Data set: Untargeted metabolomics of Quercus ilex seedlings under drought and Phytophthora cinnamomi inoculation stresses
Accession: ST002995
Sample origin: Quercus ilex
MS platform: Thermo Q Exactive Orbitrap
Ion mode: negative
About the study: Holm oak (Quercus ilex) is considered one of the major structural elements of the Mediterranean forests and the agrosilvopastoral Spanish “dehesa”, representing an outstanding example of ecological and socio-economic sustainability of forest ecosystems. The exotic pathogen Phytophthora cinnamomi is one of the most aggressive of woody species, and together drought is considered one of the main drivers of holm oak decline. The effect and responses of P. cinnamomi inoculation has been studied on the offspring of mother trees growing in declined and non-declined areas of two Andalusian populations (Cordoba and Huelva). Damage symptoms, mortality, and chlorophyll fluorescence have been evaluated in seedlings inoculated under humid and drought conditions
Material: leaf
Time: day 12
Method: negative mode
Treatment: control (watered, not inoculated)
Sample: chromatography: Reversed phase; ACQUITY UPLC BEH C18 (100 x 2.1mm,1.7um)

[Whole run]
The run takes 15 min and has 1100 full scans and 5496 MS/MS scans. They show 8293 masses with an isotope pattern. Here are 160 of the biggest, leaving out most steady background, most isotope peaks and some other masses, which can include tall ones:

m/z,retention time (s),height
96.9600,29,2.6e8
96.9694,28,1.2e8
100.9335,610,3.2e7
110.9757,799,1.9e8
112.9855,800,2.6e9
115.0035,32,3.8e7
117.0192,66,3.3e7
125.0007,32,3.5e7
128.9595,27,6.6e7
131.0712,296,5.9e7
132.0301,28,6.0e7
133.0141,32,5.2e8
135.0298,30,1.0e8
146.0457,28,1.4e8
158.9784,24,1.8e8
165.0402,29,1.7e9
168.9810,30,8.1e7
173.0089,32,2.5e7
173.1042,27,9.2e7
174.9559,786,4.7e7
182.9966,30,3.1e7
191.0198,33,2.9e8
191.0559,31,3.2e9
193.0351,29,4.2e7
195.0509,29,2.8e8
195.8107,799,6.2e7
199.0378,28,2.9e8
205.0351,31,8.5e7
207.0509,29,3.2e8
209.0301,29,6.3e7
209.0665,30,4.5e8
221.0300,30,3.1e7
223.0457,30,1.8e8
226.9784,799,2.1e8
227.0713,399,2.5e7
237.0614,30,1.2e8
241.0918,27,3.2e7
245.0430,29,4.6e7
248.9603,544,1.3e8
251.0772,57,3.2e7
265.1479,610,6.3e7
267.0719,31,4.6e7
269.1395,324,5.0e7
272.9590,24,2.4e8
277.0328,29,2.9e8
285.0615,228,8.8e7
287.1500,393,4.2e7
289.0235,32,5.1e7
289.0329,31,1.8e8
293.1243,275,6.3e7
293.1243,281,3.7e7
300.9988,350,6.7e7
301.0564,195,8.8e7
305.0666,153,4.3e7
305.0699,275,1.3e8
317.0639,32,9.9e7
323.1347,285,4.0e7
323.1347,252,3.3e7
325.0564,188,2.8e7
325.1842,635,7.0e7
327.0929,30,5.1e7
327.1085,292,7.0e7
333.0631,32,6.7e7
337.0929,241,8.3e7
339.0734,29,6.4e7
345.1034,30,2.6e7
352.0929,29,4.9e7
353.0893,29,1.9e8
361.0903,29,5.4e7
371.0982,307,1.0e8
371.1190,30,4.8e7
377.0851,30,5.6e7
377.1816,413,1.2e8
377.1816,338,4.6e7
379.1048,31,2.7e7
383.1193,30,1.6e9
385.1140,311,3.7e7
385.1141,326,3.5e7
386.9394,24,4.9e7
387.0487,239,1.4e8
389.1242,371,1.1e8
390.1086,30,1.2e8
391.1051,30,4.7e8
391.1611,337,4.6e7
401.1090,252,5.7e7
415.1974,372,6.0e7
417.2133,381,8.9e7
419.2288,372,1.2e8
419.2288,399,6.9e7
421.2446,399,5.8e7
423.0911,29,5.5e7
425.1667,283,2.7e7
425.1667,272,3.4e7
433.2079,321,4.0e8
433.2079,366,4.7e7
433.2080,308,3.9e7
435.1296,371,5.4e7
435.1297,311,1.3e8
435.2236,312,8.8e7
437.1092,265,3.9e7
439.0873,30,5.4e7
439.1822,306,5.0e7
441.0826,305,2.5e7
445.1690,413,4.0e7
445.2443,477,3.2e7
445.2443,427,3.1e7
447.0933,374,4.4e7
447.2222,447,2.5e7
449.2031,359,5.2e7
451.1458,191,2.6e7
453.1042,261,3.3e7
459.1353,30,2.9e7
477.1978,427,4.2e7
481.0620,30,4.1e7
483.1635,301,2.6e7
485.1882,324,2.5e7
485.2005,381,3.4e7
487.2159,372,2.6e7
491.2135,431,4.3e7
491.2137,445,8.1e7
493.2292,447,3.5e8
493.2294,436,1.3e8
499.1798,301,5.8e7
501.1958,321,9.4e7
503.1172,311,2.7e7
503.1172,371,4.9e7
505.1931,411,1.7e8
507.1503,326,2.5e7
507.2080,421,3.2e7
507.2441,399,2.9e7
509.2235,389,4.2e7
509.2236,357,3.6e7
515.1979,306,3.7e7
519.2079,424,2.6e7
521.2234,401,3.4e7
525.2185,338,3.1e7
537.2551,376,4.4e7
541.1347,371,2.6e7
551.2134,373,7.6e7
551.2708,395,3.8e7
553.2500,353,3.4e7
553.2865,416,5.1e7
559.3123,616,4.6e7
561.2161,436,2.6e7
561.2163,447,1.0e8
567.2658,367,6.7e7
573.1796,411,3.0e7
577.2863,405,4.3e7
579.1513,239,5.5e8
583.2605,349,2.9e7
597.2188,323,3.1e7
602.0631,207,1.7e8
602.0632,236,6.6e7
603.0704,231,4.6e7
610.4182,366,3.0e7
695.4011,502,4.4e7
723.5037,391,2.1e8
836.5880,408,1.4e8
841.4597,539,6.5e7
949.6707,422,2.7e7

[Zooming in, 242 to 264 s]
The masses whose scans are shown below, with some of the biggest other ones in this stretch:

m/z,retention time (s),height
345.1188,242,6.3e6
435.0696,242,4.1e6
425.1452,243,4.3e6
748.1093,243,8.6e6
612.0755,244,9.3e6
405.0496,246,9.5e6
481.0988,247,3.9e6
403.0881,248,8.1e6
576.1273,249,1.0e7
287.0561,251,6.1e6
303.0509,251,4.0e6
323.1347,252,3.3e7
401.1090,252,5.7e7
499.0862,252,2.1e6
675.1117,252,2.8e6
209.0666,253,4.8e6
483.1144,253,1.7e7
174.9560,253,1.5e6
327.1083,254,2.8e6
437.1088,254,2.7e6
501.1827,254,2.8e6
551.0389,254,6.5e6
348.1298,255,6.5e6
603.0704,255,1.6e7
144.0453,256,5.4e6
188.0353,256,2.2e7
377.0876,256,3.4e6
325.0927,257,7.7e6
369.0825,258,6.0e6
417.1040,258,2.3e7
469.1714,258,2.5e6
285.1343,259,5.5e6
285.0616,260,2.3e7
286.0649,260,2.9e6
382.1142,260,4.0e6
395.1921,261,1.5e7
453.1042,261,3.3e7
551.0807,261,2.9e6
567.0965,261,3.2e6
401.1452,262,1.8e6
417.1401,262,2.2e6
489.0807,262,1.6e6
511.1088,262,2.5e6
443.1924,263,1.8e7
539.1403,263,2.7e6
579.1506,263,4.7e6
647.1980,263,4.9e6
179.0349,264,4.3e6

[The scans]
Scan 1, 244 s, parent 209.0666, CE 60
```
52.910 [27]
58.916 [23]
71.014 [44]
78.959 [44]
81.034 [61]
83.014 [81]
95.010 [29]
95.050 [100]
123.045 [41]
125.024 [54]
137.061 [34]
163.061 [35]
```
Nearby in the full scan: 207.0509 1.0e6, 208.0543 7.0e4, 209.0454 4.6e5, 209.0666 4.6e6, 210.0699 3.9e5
The ion is C7H13O7-. Estimated probability 0.96.
Fragment ions: 71.014 C3H3O2- loss of C4H10O5 | 81.034 C5H5O- | 83.014 C4H3O2- | 95.050 C6H7O- | 125.024 C6H5O3- | 163.061 C6H11O5- loss of CH2O2

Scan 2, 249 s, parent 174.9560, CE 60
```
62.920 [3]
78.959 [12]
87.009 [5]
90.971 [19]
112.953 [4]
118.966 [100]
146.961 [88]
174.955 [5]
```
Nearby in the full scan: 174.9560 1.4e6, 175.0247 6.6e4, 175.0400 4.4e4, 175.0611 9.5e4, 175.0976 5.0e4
Reads as calcium adduct ion (CaC3H3O6-). Estimated probability 0.89.

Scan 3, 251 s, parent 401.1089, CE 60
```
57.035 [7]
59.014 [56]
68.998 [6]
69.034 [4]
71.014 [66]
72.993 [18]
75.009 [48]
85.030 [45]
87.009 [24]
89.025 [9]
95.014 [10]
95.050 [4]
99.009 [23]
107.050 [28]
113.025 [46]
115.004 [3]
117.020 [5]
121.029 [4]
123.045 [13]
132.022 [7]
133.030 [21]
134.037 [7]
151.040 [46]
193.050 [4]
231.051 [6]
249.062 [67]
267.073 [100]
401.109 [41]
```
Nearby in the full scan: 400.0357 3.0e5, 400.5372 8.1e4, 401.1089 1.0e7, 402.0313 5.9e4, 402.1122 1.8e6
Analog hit: 6-(3-benzoyloxy-2-hydroxypropoxy)-3,4,5-trihydroxyoxane-2-carboxylic acid | O=C(OCC(O)COC1OC(C(=O)O)C(O)C(O)C1O)c1ccccc1 | [M-H]- | delta +30.0106 | +CH2O. That gives C17H22O11 ([M-H]-). The link is tentative.
Fragment ions: 57.035 C3H5O- | 59.014 C2H3O2- | 68.998 C3HO2- | 69.034 C4H5O- | 71.014 C3H3O2- | 72.993 C2HO3- | 75.009 C2H3O3- | 85.030 C4H5O2- | 87.009 C3H3O3- | 89.025 C3H5O3- | 95.014 C5H3O2- | 99.009 C4H3O3- | 113.025 C5H5O3- | 115.004 C4H3O4- | 117.020 C4H5O4- | 121.029 C7H5O2- | 123.045 C7H7O2- | 151.040 C8H7O3- | 231.051 C9H11O7- loss of C8H10O4 | 249.062 C9H13O8- loss of C8H8O3 | 401.109 C17H21O11- precursor

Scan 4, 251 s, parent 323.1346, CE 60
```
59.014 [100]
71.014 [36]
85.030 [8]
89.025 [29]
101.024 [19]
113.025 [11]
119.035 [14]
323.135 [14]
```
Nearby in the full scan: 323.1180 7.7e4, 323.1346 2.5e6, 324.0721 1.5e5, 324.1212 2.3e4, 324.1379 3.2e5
The ion is C13H23O9-. Estimated probability 1.00.
Fragment ions: 59.014 C2H3O2- | 71.014 C3H3O2- | 85.030 C4H5O2- | 89.025 C3H5O3- | 101.024 C4H5O3- | 113.025 C5H5O3- | 119.035 C4H7O4- | 323.135 C13H23O9- precursor

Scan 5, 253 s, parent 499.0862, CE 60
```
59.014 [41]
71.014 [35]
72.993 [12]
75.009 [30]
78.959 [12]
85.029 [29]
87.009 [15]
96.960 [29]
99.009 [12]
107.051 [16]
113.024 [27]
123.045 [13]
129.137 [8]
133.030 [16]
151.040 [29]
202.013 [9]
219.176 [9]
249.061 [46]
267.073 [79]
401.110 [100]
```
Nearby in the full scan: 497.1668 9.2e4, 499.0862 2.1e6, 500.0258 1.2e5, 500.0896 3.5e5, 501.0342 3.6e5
Mass differences fit H3PO4 to 401.110. Low-mass fragments fit 123.045 C7H7O2-, 113.024 C5H5O3-, 107.051 C7H7O-, 99.009 C4H3O3-, 87.009 C3H3O3-, 85.029 C4H5O2-, 75.009 C2H3O3-, 72.993 C2HO3-, 71.014 C3H3O2-, 59.014 C2H3O2-. Often a marker: 113.024 (hexuronic acid or hexose fragment); isomers are possible. Formula: undetermined. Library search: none.

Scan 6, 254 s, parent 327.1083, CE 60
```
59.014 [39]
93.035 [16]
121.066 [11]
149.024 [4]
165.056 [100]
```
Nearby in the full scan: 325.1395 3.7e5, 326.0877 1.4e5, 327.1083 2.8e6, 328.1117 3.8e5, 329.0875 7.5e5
Likely formula C15H20O8 ([M-H]-, ion C15H19O8-). Estimated probability 0.98.
Fragment ions: 59.014 C2H3O2- | 93.035 C6H5O- | 121.066 C8H9O- | 165.056 C9H9O3- loss of C6H10O5

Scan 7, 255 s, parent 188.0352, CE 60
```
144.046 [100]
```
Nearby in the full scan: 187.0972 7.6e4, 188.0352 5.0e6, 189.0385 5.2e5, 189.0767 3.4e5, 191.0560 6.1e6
Likely formula C10H7NO3 ([M-H]-, ion C10H6NO3-). Estimated probability 0.99.
Fragment ions: 144.046 C9H6NO- loss of CO2
Possible structures for C10H7NO3 [M-H]- (probability): Kynurenic acid, O=C(O)c1cc(=O)c2ccccc2[nH]1, p=32% | 5-phenyl-1,2-oxazole-4-carboxylic acid, O=C(O)c1cnoc1-c1ccccc1, p=14% | 5-phenyl-1,2-oxazole-3-carboxylic acid, O=C(O)c1cc(-c2ccccc2)on1, p=5% | other, p=49%

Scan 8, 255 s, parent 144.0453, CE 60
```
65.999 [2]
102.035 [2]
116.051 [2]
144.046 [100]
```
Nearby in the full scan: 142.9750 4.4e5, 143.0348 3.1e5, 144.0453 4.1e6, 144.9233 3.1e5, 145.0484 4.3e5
Appears at about the same time as scan 7, which has this ion among its fragments, so it may be a piece broken off in the ion source. Without that clue: Likely formula C9H7NO ([M-H]-, ion C9H6NO-). Estimated probability 0.99.
Fragment ions: 65.999 C3NO- loss of C6H6 | 102.035 C7H4N- loss of C2H2O | 116.051 C8H6N- loss of CO | 144.046 C9H6NO- precursor
Possible structures for C9H7NO [M-H]- (probability): Benzoylacetonitrile, N#CCC(=O)c1ccccc1, p=29% | 4-Hydroxyquinoline, Oc1ccnc2ccccc12, p=10% | other, p=61%

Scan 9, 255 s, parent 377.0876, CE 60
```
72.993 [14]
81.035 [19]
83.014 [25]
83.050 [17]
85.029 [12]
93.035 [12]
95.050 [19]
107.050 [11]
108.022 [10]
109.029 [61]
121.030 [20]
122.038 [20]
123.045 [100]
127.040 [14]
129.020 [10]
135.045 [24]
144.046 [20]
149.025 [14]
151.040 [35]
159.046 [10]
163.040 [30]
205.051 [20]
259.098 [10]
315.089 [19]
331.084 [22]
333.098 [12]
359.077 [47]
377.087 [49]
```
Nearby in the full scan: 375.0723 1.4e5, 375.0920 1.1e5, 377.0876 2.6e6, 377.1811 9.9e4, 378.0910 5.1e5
The ion is C18H17O9-. Estimated probability 1.00.
Fragment ions: 72.993 C2HO3- | 81.035 C5H5O- | 83.014 C4H3O2- | 83.050 C5H7O- | 85.029 C4H5O2- | 93.035 C6H5O- | 95.050 C6H7O- | 107.050 C7H7O- | 108.022 C6H4O2-• | 109.029 C6H5O2- | 121.030 C7H5O2- | 122.038 C7H6O2-• | 123.045 C7H7O2- | 127.040 C6H7O3- | 129.020 C5H5O4- | 135.045 C8H7O2- | 149.025 C8H5O3- | 151.040 C8H7O3- | 159.046 C10H7O2- | 163.040 C9H7O3- | 205.051 C11H9O4- loss of C7H8O5 | 259.098 C15H15O4- loss of C3H2O5 | 333.098 C17H17O7- loss of CO2 | 359.077 C18H15O8- loss of H2O | 377.087 C18H17O9- precursor

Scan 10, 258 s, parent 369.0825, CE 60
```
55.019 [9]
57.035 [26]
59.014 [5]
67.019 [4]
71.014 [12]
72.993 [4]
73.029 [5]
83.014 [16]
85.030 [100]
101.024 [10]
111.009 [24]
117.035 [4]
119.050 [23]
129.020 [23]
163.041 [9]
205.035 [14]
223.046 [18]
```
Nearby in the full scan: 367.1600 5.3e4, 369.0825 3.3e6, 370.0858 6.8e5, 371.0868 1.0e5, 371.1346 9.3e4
Likely formula C16H18O10 ([M-H]-, ion C16H17O10-). Estimated probability 0.99.
Fragment ions: 55.019 C3H3O- | 57.035 C3H5O- | 59.014 C2H3O2- | 67.019 C4H3O- | 71.014 C3H3O2- | 72.993 C2HO3- | 73.029 C3H5O2- | 83.014 C4H3O2- | 85.030 C4H5O2- | 101.024 C4H5O3- | 111.009 C5H3O3- | 117.035 C8H5O- | 119.050 C8H7O- | 129.020 C5H5O4- | 163.041 C9H7O3- | 205.035 C7H9O7- loss of C9H8O3 | 223.046 C7H11O8- loss of C9H6O2
Possible structures for C16H18O10 [M-H]- (probability): COC(C(O)C(=O)O)C(O)C(OC(=O)C=Cc1ccc(O)cc1)C(=O)O (in silico), p=9% | COC(C(OC(=O)C=Cc1ccc(O)cc1)C(=O)O)C(O)C(O)C(=O)O (in silico), p=4% | other, p=87%

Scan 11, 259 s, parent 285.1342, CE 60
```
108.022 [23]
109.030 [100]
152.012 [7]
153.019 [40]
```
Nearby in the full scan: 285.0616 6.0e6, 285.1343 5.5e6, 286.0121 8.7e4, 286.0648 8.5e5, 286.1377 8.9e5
The ion is C14H21O6-. Estimated probability 0.97.
Fragment ions: 108.022 C6H4O2-• | 109.030 C6H5O2- loss of C8H16O4 | 153.019 C7H5O4- loss of C7H16O2

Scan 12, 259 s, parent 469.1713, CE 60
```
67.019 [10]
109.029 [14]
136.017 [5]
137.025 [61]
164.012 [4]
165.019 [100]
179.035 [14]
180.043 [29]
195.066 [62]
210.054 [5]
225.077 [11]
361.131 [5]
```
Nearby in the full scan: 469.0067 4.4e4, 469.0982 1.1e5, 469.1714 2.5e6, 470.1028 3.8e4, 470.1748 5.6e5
Likely formula C22H30O11 ([M-H]-, ion C22H29O11-). Estimated probability 0.91.
Fragment ions: 67.019 C4H3O- | 109.029 C6H5O2- | 137.025 C7H5O3- | 165.019 C8H5O4- | 179.035 C9H7O4- | 180.043 C9H8O4-• | 195.066 C10H11O4- | 225.077 C11H13O5-
Possible structures for C22H30O11 [M-H]- (probability): COc1cc(C(O)C(CO)Oc2c(OC)cc(C(O)C(O)CO)cc2OC)cc(OC)c1O (in silico), p=19% | other, p=81%

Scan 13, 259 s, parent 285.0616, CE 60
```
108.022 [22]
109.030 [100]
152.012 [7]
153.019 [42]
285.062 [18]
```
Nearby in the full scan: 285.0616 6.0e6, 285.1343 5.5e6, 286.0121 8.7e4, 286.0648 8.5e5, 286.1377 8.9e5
Likely formula C12H14O8 ([M-H]-, ion C12H13O8-). Estimated probability 0.96.
Fragment ions: 108.022 C6H4O2-• | 109.030 C6H5O2- loss of C6H8O6 | 153.019 C7H5O4- loss of C5H8O4 | 285.062 C12H13O8- precursor
Possible structures for C12H14O8 [M-H]- (probability): O=C(O)c1ccc(OC2OCC(O)C(O)C2O)c(O)c1 (in silico), p=14% | O=C(O)c1ccc(O)c(OC2OCC(O)C(O)C2O)c1, p=10% | Dihydrobenzoic acid pentose, O=C(OC1OCC(O)C(O)C1O)c1ccc(O)c(O)c1, p=8% | other, p=68%

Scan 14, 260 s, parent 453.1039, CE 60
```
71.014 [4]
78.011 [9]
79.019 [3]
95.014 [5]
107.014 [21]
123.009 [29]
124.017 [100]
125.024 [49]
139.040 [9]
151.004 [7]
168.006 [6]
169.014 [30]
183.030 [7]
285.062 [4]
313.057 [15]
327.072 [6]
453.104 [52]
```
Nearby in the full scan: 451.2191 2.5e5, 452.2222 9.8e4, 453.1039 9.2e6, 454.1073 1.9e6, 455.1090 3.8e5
The ion is C20H21O12-. Estimated probability 1.00.
Fragment ions: 71.014 C3H3O2- | 95.014 C5H3O2- | 124.017 C6H4O3-• | 125.024 C6H5O3- | 139.040 C7H7O3- | 169.014 C7H5O5- | 183.030 C8H7O5- | 285.062 C12H13O8- loss of C8H8O4 | 313.057 C13H13O9- loss of C7H8O3 | 327.072 C14H15O9- loss of C6H6O3 | 453.104 C20H21O12- precursor

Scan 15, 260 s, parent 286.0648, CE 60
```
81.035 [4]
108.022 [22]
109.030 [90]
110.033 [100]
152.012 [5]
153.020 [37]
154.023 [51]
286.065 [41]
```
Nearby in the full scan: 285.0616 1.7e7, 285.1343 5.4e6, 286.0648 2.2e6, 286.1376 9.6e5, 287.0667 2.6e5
The ion is C12H13O8-. What was isolated is the M+1 isotope of that ion.

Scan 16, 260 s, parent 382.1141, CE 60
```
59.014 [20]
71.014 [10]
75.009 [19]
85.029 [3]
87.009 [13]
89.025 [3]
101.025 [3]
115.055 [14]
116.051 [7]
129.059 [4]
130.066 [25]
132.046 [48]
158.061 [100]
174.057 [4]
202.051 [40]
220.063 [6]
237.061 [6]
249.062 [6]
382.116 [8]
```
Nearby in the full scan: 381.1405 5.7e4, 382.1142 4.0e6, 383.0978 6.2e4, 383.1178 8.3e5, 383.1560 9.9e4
Likely formula C17H21NO9 ([M-H]-, ion C17H20NO9-). Estimated probability 1.00.
Fragment ions: 59.014 C2H3O2- | 71.014 C3H3O2- | 75.009 C2H3O3- | 87.009 C3H3O3- | 115.055 C9H7- | 116.051 C8H6N- | 130.066 C9H8N- | 132.046 C8H6NO- | 158.061 C10H8NO- | 202.051 C11H8NO3- loss of C6H12O6 | 220.063 C11H10NO4- loss of C6H10O5 | 237.061 C8H13O8- loss of C9H7NO | 249.062 C9H13O8- loss of C8H7NO | 382.116 C17H20NO9- precursor
Possible structures for C17H21NO9 [M-H]- (probability): O=C(O)C(Cc1c[nH]c2ccc(O)cc12)OC1OC(CO)C(O)C(O)C1O (in silico), p=9% | O=C(O)C(CC1C(=O)Nc2ccccc21)OC1OC(CO)C(O)C(O)C1O (in silico), p=3% | other, p=88%

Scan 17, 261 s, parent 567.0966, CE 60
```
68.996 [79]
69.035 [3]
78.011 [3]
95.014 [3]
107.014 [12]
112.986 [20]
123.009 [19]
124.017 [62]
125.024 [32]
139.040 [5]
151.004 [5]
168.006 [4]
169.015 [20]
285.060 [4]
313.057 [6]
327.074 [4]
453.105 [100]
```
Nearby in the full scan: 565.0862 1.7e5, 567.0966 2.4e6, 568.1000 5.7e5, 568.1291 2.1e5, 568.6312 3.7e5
Elutes with scan 14, and the two masses fit one molecule, C20H22O12, as [M-H]- there and [M+CF3COO]- here. That would make the ion C22H22F3O14-.
Fragment ions: 68.996 CF3- | 112.986 C2F3O2- | 124.017 C6H4O3-• | 125.024 C6H5O3- | 139.040 C7H7O3-

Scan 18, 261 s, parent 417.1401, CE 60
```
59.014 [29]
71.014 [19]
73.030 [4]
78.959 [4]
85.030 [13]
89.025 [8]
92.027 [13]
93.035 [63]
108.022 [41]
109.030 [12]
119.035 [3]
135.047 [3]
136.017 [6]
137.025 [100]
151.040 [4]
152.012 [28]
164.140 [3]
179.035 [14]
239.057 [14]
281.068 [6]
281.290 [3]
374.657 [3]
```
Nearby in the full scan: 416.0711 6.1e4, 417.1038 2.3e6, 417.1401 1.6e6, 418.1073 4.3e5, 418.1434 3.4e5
Tentatively CC(O)(COC1OC(COC(=O)c2ccc(O)cc2)C(O)C(O)C1O)C(O)CO or a related isomer (C18H26O11, [M-H]-). Estimated probability 0.52. Class: Fatty Acyls. The spectrum may be mixed.
Fragment ions: 59.014 C2H3O2- | 71.014 C3H3O2- | 85.030 C4H5O2- | 89.025 C3H5O3- | 92.027 C6H4O-• | 93.035 C6H5O- | 108.022 C6H4O2-• | 109.030 C6H5O2- | 137.025 C7H5O3- | 152.012 C7H4O4-• | 179.035 C9H7O4- | 239.057 C11H11O6- loss of C7H14O5
Possible structures for C18H26O11 [M-H]- (probability): CC(O)(COC1OC(COC(=O)c2ccc(O)cc2)C(O)C(O)C1O)C(O)CO, p=41% | other, p=59%

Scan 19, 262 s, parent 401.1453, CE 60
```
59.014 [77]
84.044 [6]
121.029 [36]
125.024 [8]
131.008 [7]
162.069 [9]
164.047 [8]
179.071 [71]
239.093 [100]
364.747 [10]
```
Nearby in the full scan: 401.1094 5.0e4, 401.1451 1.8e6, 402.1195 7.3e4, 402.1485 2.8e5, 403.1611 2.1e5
Likely formula C18H26O10 ([M-H]-, ion C18H25O10-). Estimated probability 0.98.
Fragment ions: 59.014 C2H3O2- | 121.029 C7H5O2- | 125.024 C6H5O3- | 179.071 C10H11O3- | 239.093 C12H15O5- loss of C6H10O5

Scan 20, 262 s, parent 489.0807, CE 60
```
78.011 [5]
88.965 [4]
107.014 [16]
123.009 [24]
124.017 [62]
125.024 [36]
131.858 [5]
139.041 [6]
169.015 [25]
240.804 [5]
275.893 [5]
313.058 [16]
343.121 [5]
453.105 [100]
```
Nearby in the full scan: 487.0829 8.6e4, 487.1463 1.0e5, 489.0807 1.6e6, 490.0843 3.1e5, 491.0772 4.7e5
Comes out with scan 14, and together they fit one molecule, C20H22O12, as [M-H]- there and [M+Cl]- here. That would make the ion C20H22ClO12-.
Fragment ions: 124.017 C6H4O3-• | 125.024 C6H5O3- | 139.041 C7H7O3- | 169.015 C7H5O5- | 453.105 C20H21O12- loss of HCl
Possible structures for C20H22O12 [M+Cl]- (probability): COc1cc(OC2OC(COC(=O)c3cc(O)c(O)c(O)c3)C(O)C(O)C2O)ccc1O, p=6% | COc1cc(O)ccc1OC1OC(COC(=O)c2cc(O)c(O)c(O)c2)C(O)C(O)C1O, p=4% | other, p=90%

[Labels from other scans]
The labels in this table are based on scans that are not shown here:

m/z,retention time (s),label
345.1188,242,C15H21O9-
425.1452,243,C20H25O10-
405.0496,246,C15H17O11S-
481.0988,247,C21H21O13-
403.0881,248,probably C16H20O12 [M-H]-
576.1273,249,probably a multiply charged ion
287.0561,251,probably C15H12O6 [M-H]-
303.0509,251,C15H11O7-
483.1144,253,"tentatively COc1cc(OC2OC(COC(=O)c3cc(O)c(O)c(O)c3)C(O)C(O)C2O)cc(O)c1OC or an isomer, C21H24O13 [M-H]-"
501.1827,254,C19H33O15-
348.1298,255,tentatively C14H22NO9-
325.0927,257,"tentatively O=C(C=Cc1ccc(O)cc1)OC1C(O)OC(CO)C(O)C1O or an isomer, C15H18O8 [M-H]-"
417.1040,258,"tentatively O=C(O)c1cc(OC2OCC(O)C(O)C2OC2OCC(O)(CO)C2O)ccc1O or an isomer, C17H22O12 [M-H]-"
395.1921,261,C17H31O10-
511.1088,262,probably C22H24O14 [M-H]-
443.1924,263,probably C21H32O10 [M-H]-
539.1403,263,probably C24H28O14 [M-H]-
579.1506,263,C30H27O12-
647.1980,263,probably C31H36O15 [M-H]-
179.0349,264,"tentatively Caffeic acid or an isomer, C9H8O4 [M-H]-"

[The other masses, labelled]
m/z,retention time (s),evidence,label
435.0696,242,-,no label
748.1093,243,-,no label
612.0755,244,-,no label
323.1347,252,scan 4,C13H23O9-
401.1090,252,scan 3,probably C17H22O11 [M-H]-
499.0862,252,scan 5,no label
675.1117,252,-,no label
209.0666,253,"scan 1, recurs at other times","C7H13O7- (perhaps background, or a peak's tail)"
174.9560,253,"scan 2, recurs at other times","probably a calcium adduct ion (perhaps background, or a peak's tail)"
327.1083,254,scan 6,probably C15H20O8 [M-H]-
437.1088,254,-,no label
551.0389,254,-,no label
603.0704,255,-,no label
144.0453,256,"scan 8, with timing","C9H6NO-, probably an in-source fragment of the molecule that gives 188.0353 (C10H7NO3)"
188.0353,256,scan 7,probably C10H7NO3 [M-H]-
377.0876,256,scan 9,C18H17O9-
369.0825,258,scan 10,probably C16H18O10 [M-H]-
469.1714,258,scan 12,probably C22H30O11 [M-H]-
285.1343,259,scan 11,C14H21O6-
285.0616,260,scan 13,probably C12H14O8 [M-H]-
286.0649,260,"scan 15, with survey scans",probably an isotope peak of 285.0616
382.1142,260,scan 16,probably C17H21NO9 [M-H]-
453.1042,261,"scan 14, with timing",probably [M-H]- of the molecule that gives 489.0807 (C20H22O12)
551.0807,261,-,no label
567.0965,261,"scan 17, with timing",probably [M+CF3COO]- of the molecule that gives 489.0807 (C20H22O12)
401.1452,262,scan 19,probably C18H26O10 [M-H]-
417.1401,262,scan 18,"tentatively CC(O)(COC1OC(COC(=O)c2ccc(O)cc2)C(O)C(O)C1O)C(O)CO or an isomer, C18H26O11 [M-H]- (the spectrum may be mixed)"
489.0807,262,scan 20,probably C20H22O12 [M+Cl]-

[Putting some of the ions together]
- At 256 s, 2 masses probably come from one molecule, C10H7NO3: 188.0353 [M-H]- and 144.0453 fragment.
- At 262 s, 3 masses probably come from one molecule, C20H22O12: 489.0807 [M+Cl]-, 453.1042 [M-H]- and 567.0965 [M+CF3COO]-.